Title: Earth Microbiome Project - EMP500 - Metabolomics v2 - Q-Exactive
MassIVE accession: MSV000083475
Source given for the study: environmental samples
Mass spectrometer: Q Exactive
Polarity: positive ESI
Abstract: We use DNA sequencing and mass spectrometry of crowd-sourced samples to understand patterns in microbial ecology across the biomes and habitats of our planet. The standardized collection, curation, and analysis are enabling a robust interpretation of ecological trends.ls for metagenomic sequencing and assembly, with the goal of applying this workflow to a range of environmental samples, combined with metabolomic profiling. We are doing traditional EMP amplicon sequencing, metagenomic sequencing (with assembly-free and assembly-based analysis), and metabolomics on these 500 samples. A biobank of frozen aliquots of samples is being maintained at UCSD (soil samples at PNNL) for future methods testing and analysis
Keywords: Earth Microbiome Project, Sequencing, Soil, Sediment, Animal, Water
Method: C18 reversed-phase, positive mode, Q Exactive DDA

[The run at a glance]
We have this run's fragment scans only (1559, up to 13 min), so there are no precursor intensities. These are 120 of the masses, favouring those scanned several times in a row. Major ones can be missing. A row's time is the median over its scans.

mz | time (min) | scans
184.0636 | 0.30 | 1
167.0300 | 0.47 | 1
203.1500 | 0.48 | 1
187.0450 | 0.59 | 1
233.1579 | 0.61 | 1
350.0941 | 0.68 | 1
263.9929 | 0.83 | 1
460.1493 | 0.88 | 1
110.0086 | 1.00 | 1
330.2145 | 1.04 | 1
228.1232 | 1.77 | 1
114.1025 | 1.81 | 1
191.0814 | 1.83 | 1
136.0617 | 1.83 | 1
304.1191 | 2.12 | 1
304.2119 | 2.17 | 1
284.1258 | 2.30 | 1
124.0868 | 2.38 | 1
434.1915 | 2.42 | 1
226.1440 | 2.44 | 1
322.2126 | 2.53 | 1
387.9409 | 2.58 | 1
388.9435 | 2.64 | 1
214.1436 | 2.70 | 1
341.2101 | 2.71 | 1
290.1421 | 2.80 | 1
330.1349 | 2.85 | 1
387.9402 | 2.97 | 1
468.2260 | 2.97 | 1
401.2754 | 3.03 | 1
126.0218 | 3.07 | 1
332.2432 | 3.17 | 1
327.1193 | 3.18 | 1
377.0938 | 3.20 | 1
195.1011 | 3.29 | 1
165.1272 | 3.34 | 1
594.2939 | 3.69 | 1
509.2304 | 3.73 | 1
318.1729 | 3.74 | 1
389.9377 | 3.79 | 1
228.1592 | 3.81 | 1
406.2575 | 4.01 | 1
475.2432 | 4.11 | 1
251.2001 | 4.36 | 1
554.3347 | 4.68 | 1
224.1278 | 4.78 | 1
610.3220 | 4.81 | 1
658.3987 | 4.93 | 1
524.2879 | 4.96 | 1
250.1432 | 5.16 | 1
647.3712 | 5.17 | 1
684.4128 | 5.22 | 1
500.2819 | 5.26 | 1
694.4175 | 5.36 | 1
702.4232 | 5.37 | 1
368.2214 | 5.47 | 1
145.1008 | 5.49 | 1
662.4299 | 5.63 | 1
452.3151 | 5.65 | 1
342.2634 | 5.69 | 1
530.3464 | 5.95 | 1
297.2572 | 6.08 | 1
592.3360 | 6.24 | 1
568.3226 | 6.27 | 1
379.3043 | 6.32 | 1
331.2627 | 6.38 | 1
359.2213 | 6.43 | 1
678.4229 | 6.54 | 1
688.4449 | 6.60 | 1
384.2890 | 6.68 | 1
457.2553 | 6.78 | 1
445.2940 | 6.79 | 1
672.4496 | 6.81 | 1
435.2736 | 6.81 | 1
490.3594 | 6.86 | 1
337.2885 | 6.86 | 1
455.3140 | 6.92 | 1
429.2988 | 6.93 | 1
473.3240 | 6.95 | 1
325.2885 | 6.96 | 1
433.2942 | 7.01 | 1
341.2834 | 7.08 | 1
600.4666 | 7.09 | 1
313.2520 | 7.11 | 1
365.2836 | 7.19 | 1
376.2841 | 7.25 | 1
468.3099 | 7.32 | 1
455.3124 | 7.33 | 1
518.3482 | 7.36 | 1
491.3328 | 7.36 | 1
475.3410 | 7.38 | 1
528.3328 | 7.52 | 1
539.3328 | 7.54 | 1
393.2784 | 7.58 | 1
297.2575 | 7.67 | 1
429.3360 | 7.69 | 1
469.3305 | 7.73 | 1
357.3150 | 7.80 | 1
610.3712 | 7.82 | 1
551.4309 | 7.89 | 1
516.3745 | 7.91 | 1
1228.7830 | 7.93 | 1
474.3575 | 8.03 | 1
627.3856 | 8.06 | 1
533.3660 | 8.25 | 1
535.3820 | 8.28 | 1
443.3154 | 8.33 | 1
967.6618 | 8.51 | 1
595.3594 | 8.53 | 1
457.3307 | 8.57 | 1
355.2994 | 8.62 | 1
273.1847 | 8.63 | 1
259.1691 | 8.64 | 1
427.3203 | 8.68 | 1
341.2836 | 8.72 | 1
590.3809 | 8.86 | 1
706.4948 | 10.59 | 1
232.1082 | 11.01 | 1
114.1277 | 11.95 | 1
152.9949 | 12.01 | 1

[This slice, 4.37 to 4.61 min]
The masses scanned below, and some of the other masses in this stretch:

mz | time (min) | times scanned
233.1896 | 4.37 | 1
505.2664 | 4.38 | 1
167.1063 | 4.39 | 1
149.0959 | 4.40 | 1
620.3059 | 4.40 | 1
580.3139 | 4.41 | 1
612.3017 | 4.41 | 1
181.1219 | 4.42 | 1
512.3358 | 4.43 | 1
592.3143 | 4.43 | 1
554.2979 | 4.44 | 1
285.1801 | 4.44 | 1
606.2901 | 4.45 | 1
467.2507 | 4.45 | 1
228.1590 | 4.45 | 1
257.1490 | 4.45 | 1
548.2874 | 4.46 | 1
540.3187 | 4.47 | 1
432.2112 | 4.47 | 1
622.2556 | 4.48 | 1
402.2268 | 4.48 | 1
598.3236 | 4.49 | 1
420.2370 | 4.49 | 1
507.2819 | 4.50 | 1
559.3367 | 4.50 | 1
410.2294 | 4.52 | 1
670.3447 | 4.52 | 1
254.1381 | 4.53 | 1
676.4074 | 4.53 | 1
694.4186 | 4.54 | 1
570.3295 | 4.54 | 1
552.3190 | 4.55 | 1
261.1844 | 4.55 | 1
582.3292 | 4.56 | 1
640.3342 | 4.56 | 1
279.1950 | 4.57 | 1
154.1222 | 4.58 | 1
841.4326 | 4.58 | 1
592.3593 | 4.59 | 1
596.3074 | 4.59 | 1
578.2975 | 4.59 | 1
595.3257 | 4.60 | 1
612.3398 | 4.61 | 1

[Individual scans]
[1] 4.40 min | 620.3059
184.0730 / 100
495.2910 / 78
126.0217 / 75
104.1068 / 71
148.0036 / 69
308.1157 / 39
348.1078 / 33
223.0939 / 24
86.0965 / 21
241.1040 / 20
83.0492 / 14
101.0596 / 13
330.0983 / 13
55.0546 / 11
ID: Tentative formulas, best first: C27H51NNaO11S+, score 0.20. Small ions: 104.1068 C5H14NO+, 101.0596 C5H9O2+, 86.0965 C5H12N+, 83.0492 C5H7O+, 55.0546 C4H7+. Commonly read as 104.1068 (choline), though other structures fit.

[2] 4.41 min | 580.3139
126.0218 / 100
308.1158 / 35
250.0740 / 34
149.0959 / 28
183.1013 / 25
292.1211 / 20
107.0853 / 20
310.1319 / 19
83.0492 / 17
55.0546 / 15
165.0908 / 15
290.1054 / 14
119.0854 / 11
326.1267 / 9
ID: Best ion formula, uncertain: C31H42N5O6+. Another ion of the same compound would help confirm this.
Fragment ions: m/z 55.0546 C4H7+ | m/z 83.0492 C5H7O+ | m/z 107.0853 C8H11+ | m/z 119.0854 C9H11+ | m/z 149.0959 C10H13O+ | m/z 165.0908 C10H13O2+ | m/z 183.1013 C10H15O3+ | m/z 250.0740 C15H10N2O2+• | m/z 290.1054 C18H14N2O2+• | m/z 292.1211 C18H16N2O2+• | m/z 308.1158 C18H16N2O3+• | m/z 310.1319 C18H18N2O3+•

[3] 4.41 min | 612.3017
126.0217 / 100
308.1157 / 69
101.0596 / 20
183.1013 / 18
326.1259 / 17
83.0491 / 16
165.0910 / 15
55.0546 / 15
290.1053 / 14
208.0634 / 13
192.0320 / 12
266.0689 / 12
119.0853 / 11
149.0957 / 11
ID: Tentative formulas, best first: C31H50NO7S2+, score 0.30; C27H50NO12S+, score 0.25. Small ions: 149.0957 C10H13O+, 119.0853 C9H11+, 101.0596 C5H9O2+, 83.0491 C5H7O+, 55.0546 C4H7+.

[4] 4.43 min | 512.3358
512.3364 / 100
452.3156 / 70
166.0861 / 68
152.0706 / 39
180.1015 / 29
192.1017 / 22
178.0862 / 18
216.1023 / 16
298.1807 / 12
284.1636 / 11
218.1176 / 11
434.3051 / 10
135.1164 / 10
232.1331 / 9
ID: Best ion formula, uncertain: C29H47NNaO5+. Another ion of the same compound would help confirm this.
Fragment ions: m/z 152.0706 C8H10NO2+ | m/z 166.0861 C9H12NO2+ | m/z 178.0862 C10H12NO2+ | m/z 180.1015 C10H14NO2+ | m/z 192.1017 C11H14NO2+ | m/z 216.1023 C13H14NO2+ | m/z 218.1176 C13H16NO2+ | m/z 232.1331 C14H18NO2+ | m/z 284.1636 C18H22NO2+ | m/z 298.1807 C19H24NO2+ | m/z 434.3051 C29H40NO2+ | m/z 452.3156 C29H42NO3+ | m/z 512.3364 C29H47NNaO5+ precursor

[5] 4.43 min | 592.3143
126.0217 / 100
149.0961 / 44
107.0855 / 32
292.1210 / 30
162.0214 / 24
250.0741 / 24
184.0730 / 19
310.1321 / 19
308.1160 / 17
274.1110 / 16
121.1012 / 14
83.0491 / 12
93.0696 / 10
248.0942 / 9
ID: Tentative formulas, best first: C28H50NO10S+, score 0.17. Small ions: 149.0961 C10H13O+, 107.0855 C8H11+, 93.0696 C7H9+, 83.0491 C5H7O+.

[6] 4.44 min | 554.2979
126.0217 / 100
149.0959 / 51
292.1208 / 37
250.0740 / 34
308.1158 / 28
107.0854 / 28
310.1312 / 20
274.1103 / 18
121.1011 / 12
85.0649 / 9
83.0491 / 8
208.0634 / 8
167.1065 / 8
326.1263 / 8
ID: Small ions: 149.0959 C10H13O+, 107.0854 C8H11+, 85.0649 C5H9O+, 83.0491 C5H7O+.

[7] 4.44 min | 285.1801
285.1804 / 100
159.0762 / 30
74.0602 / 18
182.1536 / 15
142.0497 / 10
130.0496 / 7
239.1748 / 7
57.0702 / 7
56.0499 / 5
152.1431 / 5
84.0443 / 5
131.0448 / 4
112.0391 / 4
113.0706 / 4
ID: Ion formula C14H25N2O4+; adduct and structure open.
Fragment ions: m/z 56.0499 C3H6N+ | m/z 57.0702 C4H9+ | m/z 74.0602 C3H8NO+ | m/z 84.0443 C4H6NO+ | m/z 112.0391 C5H6NO2+ | m/z 113.0706 C5H9N2O+ | m/z 130.0496 C5H8NO3+ | m/z 131.0448 C4H7N2O3+ | m/z 142.0497 C6H8NO3+ | m/z 152.1431 C10H18N+ | m/z 159.0762 C6H11N2O3+ | m/z 182.1536 C11H20NO+ | m/z 239.1748 C13H23N2O2+ loss of CH2O2 | m/z 285.1804 C14H25N2O4+ precursor

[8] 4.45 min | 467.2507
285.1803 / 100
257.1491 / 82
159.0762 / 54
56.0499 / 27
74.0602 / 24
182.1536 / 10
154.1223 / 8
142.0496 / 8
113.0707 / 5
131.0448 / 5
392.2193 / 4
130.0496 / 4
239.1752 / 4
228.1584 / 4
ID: Small ions: 159.0762 C6H11N2O3+, 154.1223 C9H16NO+, 142.0496 C6H8NO3+, 113.0707 C5H9N2O+, 74.0602 C3H8NO+, 56.0499 C3H6N+.

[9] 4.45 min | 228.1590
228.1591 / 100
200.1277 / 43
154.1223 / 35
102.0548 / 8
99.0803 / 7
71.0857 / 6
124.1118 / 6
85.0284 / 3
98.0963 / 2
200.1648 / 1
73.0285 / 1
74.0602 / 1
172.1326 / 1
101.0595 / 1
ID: Ion formula C12H22NO3+; adduct and structure open. Likely class: Carboxylic acids and derivatives.
Fragment ions: m/z 71.0857 C5H11+ | m/z 85.0284 C4H5O2+ | m/z 99.0803 C6H11O+ | m/z 102.0548 C4H8NO2+ | m/z 124.1118 C8H14N+ | m/z 154.1223 C9H16NO+ loss of C3H6O2 | m/z 200.1277 C10H18NO3+ loss of C2H4 | m/z 228.1591 C12H22NO3+ precursor

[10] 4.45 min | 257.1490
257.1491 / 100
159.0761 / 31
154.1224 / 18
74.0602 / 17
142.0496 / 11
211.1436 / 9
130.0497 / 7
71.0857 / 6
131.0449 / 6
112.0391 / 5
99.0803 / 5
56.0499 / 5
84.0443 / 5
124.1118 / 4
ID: Ion formula C12H21N2O4+; adduct and structure open.
Fragment ions: m/z 56.0499 C3H6N+ | m/z 71.0857 C5H11+ | m/z 74.0602 C3H8NO+ | m/z 84.0443 C4H6NO+ | m/z 99.0803 C6H11O+ | m/z 112.0391 C5H6NO2+ | m/z 124.1118 C8H14N+ | m/z 130.0497 C5H8NO3+ | m/z 131.0449 C4H7N2O3+ | m/z 142.0496 C6H8NO3+ | m/z 154.1224 C9H16NO+ | m/z 159.0761 C6H11N2O3+ loss of C6H10O | m/z 211.1436 C11H19N2O2+ loss of CH2O2 | m/z 257.1491 C12H21N2O4+ precursor

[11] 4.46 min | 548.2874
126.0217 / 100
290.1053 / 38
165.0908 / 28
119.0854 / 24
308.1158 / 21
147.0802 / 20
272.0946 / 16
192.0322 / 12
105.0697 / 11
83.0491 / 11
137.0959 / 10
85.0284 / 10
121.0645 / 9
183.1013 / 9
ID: Best ion formula, uncertain: C26H46NO9S+. Another ion of the same compound would help confirm this.
Fragment ions: m/z 83.0491 C5H7O+ | m/z 85.0284 C4H5O2+ | m/z 105.0697 C8H9+ | m/z 119.0854 C9H11+ | m/z 121.0645 C8H9O+ | m/z 126.0217 C2H8NO3S+ | m/z 137.0959 C9H13O+ | m/z 147.0802 C10H11O+ | m/z 165.0908 C10H13O2+ | m/z 183.1013 C10H15O3+ | m/z 192.0322 C6H10NO4S+ | m/z 272.0946 C12H18NO4S+ | m/z 290.1053 C12H20NO5S+ | m/z 308.1158 C12H22NO6S+

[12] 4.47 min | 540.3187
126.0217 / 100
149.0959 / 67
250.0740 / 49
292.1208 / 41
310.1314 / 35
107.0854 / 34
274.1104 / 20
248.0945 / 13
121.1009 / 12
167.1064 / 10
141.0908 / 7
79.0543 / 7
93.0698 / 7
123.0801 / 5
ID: Tentative formulas, best first: C25H50NO9S+, score 0.86. Top candidate: [M+H]+ of C25H49NO9S. Assuming C25H50NO9S+: assigned product ions: 310.1314 C12H24NO6S+, 292.1208 C12H22NO5S+, 274.1104 C12H20NO4S+, 250.0740 C9H16NO5S+, 248.0945 C10H18NO4S+, 167.1064 C10H15O2+, 149.0959 C10H13O+, 141.0908 C8H13O2+, 126.0217 C2H8NO3S+, 123.0801 C8H11O+, 107.0854 C8H11+, 93.0698 C7H9+, 79.0543 C6H7+.

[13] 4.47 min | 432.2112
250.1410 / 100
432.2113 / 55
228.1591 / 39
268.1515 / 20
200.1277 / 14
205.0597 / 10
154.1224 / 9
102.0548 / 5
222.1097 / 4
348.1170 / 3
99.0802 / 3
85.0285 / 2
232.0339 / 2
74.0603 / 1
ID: Small ions: 154.1224 C9H16NO+, 102.0548 C4H8NO2+.

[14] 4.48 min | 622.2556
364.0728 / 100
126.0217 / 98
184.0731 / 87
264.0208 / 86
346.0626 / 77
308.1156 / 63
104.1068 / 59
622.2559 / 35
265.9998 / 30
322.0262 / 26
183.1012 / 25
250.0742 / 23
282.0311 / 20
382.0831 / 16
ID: Small ions: 104.1068 C5H14NO+. Commonly read as 104.1068 (choline), though other structures fit.

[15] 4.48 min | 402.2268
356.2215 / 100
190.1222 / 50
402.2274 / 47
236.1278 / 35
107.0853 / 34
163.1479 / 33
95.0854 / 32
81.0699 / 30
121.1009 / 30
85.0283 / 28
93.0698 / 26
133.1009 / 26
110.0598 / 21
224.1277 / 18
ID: Ion formula C23H32NO5+; adduct and structure open. Likely class: Prenol lipids.
Fragment ions: m/z 81.0699 C6H9+ | m/z 85.0283 C4H5O2+ | m/z 93.0698 C7H9+ | m/z 95.0854 C7H11+ | m/z 107.0853 C8H11+ | m/z 110.0598 C6H8NO+ | m/z 163.1479 C12H19+ | m/z 190.1222 C12H16NO+ | m/z 224.1277 C12H18NO3+ | m/z 236.1278 C13H18NO3+ | m/z 356.2215 C22H30NO3+ loss of CH2O2 | m/z 402.2274 C23H32NO5+ precursor

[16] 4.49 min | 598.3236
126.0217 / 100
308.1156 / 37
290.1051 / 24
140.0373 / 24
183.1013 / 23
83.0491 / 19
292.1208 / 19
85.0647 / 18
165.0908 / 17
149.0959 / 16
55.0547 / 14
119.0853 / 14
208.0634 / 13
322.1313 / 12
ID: Tentative formulas, best first: C27H52NO11S+, score 0.33. Small ions: 149.0959 C10H13O+, 119.0853 C9H11+, 85.0647 C5H9O+, 83.0491 C5H7O+, 55.0547 C4H7+.

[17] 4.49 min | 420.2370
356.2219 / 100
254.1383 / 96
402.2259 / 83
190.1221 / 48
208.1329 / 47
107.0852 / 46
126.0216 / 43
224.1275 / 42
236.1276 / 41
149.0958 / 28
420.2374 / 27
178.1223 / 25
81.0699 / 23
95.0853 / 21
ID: Likely formula C23H33NO6 ([M+H]+, ion C23H34NO6+).
Fragment ions: m/z 81.0699 C6H9+ | m/z 95.0853 C7H11+ | m/z 107.0852 C8H11+ | m/z 149.0958 C10H13O+ | m/z 178.1223 C11H16NO+ | m/z 190.1221 C12H16NO+ | m/z 208.1329 C12H18NO2+ | m/z 224.1275 C12H18NO3+ | m/z 236.1276 C13H18NO3+ | m/z 254.1383 C13H20NO4+ | m/z 356.2219 C22H30NO3+ loss of CH2O2 + H2O | m/z 402.2259 C23H32NO5+ loss of H2O | m/z 420.2374 C23H34NO6+ precursor

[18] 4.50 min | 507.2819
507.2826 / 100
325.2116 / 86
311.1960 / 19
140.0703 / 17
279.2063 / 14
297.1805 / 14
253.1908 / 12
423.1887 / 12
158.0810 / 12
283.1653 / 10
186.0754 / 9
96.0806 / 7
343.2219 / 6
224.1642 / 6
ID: Tentative formulas, best first: C28H40N2NaO5+, score 0.09. Small ions: 158.0810 C7H12NO3+, 140.0703 C7H10NO2+, 96.0806 C6H10N+.

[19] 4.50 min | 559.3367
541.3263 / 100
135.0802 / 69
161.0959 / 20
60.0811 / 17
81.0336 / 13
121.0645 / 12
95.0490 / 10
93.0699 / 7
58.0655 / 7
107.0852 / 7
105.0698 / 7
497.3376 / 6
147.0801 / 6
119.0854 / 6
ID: Best ion formula, uncertain: C31H47N2O7+.
Fragment ions: m/z 58.0655 C3H8N+ | m/z 60.0811 C3H10N+ | m/z 81.0336 C5H5O+ | m/z 93.0699 C7H9+ | m/z 95.0490 C6H7O+ | m/z 105.0698 C8H9+ | m/z 107.0852 C8H11+ | m/z 119.0854 C9H11+ | m/z 121.0645 C8H9O+ | m/z 135.0802 C9H11O+ | m/z 147.0801 C10H11O+ | m/z 161.0959 C11H13O+ | m/z 497.3376 C30H45N2O4+ loss of CH2O3 | m/z 541.3263 C31H45N2O6+ loss of H2O

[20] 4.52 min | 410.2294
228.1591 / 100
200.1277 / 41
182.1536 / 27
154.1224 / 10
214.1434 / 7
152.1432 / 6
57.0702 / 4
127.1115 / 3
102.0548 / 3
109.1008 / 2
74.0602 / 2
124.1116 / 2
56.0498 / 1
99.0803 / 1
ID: Tentative formulas, best first: C18H37NO7P+, score 0.68; C20H32N3O6+, score 0.08. Top candidate: [M+H]+ of C18H36NO7P. Assuming C18H37NO7P+: peaks explained: 228.1591 C12H22NO3+, 214.1434 C11H20NO3+, 200.1277 C10H18NO3+, 182.1536 C11H20NO+, 154.1224 C9H16NO+, 152.1432 C10H18N+.

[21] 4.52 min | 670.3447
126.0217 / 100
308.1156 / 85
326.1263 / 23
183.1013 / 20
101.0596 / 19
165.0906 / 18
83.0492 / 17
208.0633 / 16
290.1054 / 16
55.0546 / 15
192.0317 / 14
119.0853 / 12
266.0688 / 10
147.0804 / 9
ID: Small ions: 119.0853 C9H11+, 101.0596 C5H9O2+, 83.0492 C5H7O+, 55.0546 C4H7+.

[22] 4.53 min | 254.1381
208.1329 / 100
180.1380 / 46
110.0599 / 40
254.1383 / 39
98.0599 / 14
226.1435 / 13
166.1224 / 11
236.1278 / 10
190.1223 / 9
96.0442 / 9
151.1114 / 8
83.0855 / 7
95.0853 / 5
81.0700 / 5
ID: Ion formula C13H20NO4+; adduct and structure open.
Fragment ions: m/z 81.0700 C6H9+ | m/z 83.0855 C6H11+ | m/z 95.0853 C7H11+ | m/z 96.0442 C5H6NO+ | m/z 98.0599 C5H8NO+ | m/z 110.0599 C6H8NO+ | m/z 151.1114 C10H15O+ | m/z 166.1224 C10H16NO+ loss of C3H4O3 | m/z 180.1380 C11H18NO+ loss of C2H2O3 | m/z 190.1223 C12H16NO+ loss of CH2O2 + H2O | m/z 208.1329 C12H18NO2+ loss of CH2O2 | m/z 226.1435 C12H20NO3+ loss of CO | m/z 236.1278 C13H18NO3+ loss of H2O | m/z 254.1383 C13H20NO4+ precursor

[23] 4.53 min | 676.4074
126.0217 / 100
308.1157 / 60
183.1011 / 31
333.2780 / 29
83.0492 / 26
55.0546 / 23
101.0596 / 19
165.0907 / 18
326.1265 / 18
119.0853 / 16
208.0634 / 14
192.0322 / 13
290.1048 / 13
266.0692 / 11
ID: Small ions: 119.0853 C9H11+, 101.0596 C5H9O2+, 83.0492 C5H7O+, 55.0546 C4H7+.

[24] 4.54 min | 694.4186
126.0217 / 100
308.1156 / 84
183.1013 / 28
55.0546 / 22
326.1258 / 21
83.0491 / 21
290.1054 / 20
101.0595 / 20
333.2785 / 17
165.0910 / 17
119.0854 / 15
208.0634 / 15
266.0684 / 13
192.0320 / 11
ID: Small ions: 119.0854 C9H11+, 101.0595 C5H9O2+, 83.0491 C5H7O+, 55.0546 C4H7+.

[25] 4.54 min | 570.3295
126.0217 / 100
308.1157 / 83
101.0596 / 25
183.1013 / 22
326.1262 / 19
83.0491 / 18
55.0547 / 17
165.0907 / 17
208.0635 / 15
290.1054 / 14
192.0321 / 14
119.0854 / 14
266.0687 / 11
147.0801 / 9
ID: Tentative formulas, best first: C26H52NO10S+, score 0.12. Small ions: 119.0854 C9H11+, 101.0596 C5H9O2+, 83.0491 C5H7O+, 55.0547 C4H7+.

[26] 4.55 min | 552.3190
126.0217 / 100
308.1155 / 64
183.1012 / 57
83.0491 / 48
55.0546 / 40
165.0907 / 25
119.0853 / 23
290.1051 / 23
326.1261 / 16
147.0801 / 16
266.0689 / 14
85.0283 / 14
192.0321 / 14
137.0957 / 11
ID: Tentative formulas, best first: C26H50NO9S+, score 0.32. Small ions: 137.0957 C9H13O+, 119.0853 C9H11+, 85.0283 C4H5O2+, 83.0491 C5H7O+, 55.0546 C4H7+.

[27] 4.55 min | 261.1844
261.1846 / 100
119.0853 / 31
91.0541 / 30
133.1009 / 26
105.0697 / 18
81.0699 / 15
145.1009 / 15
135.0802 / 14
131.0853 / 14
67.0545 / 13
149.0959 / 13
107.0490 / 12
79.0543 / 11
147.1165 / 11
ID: Ion formula C17H25O2+; adduct and structure open.
Fragment ions: m/z 67.0545 C5H7+ | m/z 79.0543 C6H7+ | m/z 81.0699 C6H9+ | m/z 91.0541 C7H7+ | m/z 105.0697 C8H9+ | m/z 107.0490 C7H7O+ | m/z 119.0853 C9H11+ | m/z 131.0853 C10H11+ | m/z 135.0802 C9H11O+ | m/z 145.1009 C11H13+ | m/z 147.1165 C11H15+ | m/z 149.0959 C10H13O+ | m/z 261.1846 C17H25O2+ precursor

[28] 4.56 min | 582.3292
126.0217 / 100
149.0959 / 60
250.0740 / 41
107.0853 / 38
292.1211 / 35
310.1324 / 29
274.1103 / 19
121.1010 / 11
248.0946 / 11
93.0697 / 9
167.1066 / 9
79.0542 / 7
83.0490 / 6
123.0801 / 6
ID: Tentative formulas, best first: C27H52NO10S+, score 0.74. Assuming C27H52NO10S+: fragments: 310.1324 C12H24NO6S+, 292.1211 C12H22NO5S+, 274.1103 C12H20NO4S+, 250.0740 C9H16NO5S+, 248.0946 C10H18NO4S+, 167.1066 C10H15O2+, 149.0959 C10H13O+, 126.0217 C2H8NO3S+, 123.0801 C8H11O+, 107.0853 C8H11+, 93.0697 C7H9+, 83.0490 C5H7O+, 79.0542 C6H7+.

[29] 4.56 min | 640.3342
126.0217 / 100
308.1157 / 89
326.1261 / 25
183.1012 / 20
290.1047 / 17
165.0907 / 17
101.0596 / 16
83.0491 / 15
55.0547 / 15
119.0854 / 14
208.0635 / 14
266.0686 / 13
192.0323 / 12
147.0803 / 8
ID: Small ions: 119.0854 C9H11+, 101.0596 C5H9O2+, 83.0491 C5H7O+, 55.0547 C4H7+.

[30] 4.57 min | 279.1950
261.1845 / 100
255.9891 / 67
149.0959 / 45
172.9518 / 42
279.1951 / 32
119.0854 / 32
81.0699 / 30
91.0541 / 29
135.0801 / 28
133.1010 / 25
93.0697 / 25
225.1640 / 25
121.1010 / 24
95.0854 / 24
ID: Losses from the precursor: H2O to 261.1845, 3 H2O to 225.1640. Small ions: 149.0959 C10H13O+, 135.0801 C9H11O+, 119.0854 C9H11+, 95.0854 C7H11+, 93.0697 C7H9+, 91.0541 C7H7+, 81.0699 C6H9+. Commonly read as 91.0541 (benzyl or tropylium), though other structures fit.

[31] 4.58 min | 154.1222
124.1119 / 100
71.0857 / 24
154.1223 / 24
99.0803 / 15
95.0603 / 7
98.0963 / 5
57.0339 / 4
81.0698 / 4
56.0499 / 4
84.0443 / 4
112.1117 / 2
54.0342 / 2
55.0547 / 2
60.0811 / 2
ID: Best ion formula, uncertain: C9H16NO+.
Fragment ions: m/z 57.0339 C3H5O+ loss of C6H11N | m/z 71.0857 C5H11+ loss of C4H5NO | m/z 98.0963 C6H12N+ loss of C3H4O | m/z 99.0803 C6H11O+ loss of C3H5N | m/z 124.1119 C8H14N+ loss of CH2O | m/z 154.1223 C9H16NO+ precursor

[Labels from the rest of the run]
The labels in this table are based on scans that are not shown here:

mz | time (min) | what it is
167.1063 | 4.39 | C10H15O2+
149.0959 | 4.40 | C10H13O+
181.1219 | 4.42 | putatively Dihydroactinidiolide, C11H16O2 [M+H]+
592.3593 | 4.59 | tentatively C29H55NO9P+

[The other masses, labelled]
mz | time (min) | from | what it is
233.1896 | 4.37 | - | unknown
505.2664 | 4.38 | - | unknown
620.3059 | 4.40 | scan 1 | unknown
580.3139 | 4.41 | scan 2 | tentatively C31H42N5O6+
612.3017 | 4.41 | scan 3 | unknown
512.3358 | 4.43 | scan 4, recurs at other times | tentatively C29H47NNaO5+ (perhaps background, or a peak's tail)
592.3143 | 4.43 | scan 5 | unknown
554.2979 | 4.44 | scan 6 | unknown
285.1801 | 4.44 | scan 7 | C14H25N2O4+
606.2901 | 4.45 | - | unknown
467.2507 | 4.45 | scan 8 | unknown
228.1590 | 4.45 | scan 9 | C12H22NO3+
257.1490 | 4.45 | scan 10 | C12H21N2O4+
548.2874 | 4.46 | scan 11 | tentatively C26H46NO9S+
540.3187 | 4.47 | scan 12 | unknown
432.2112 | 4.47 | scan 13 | unknown
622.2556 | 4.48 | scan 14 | unknown
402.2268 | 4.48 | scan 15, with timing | probably [M+H-H2O]+ of the molecule that gives 420.2370 (C23H33NO6)
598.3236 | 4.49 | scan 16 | unknown
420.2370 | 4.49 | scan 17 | probably C23H33NO6 [M+H]+
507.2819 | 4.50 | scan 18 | unknown
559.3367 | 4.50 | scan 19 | tentatively C31H47N2O7+
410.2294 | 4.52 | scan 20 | unknown
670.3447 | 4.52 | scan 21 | unknown
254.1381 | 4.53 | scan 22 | C13H20NO4+
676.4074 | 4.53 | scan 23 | unknown
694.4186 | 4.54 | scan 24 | unknown
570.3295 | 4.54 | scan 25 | unknown
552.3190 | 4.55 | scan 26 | unknown
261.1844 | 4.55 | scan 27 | C17H25O2+
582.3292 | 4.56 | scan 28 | unknown
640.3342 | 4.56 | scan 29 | unknown
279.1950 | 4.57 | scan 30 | unknown
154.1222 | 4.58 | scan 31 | tentatively C9H16NO+
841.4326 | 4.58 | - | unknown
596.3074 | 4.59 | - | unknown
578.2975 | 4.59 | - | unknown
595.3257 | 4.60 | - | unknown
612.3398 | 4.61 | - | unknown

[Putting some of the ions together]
- At 4.49 min, 2 masses probably come from one molecule, C23H33NO6: 420.2370 [M+H]+ and 402.2268 [M+H-H2O]+.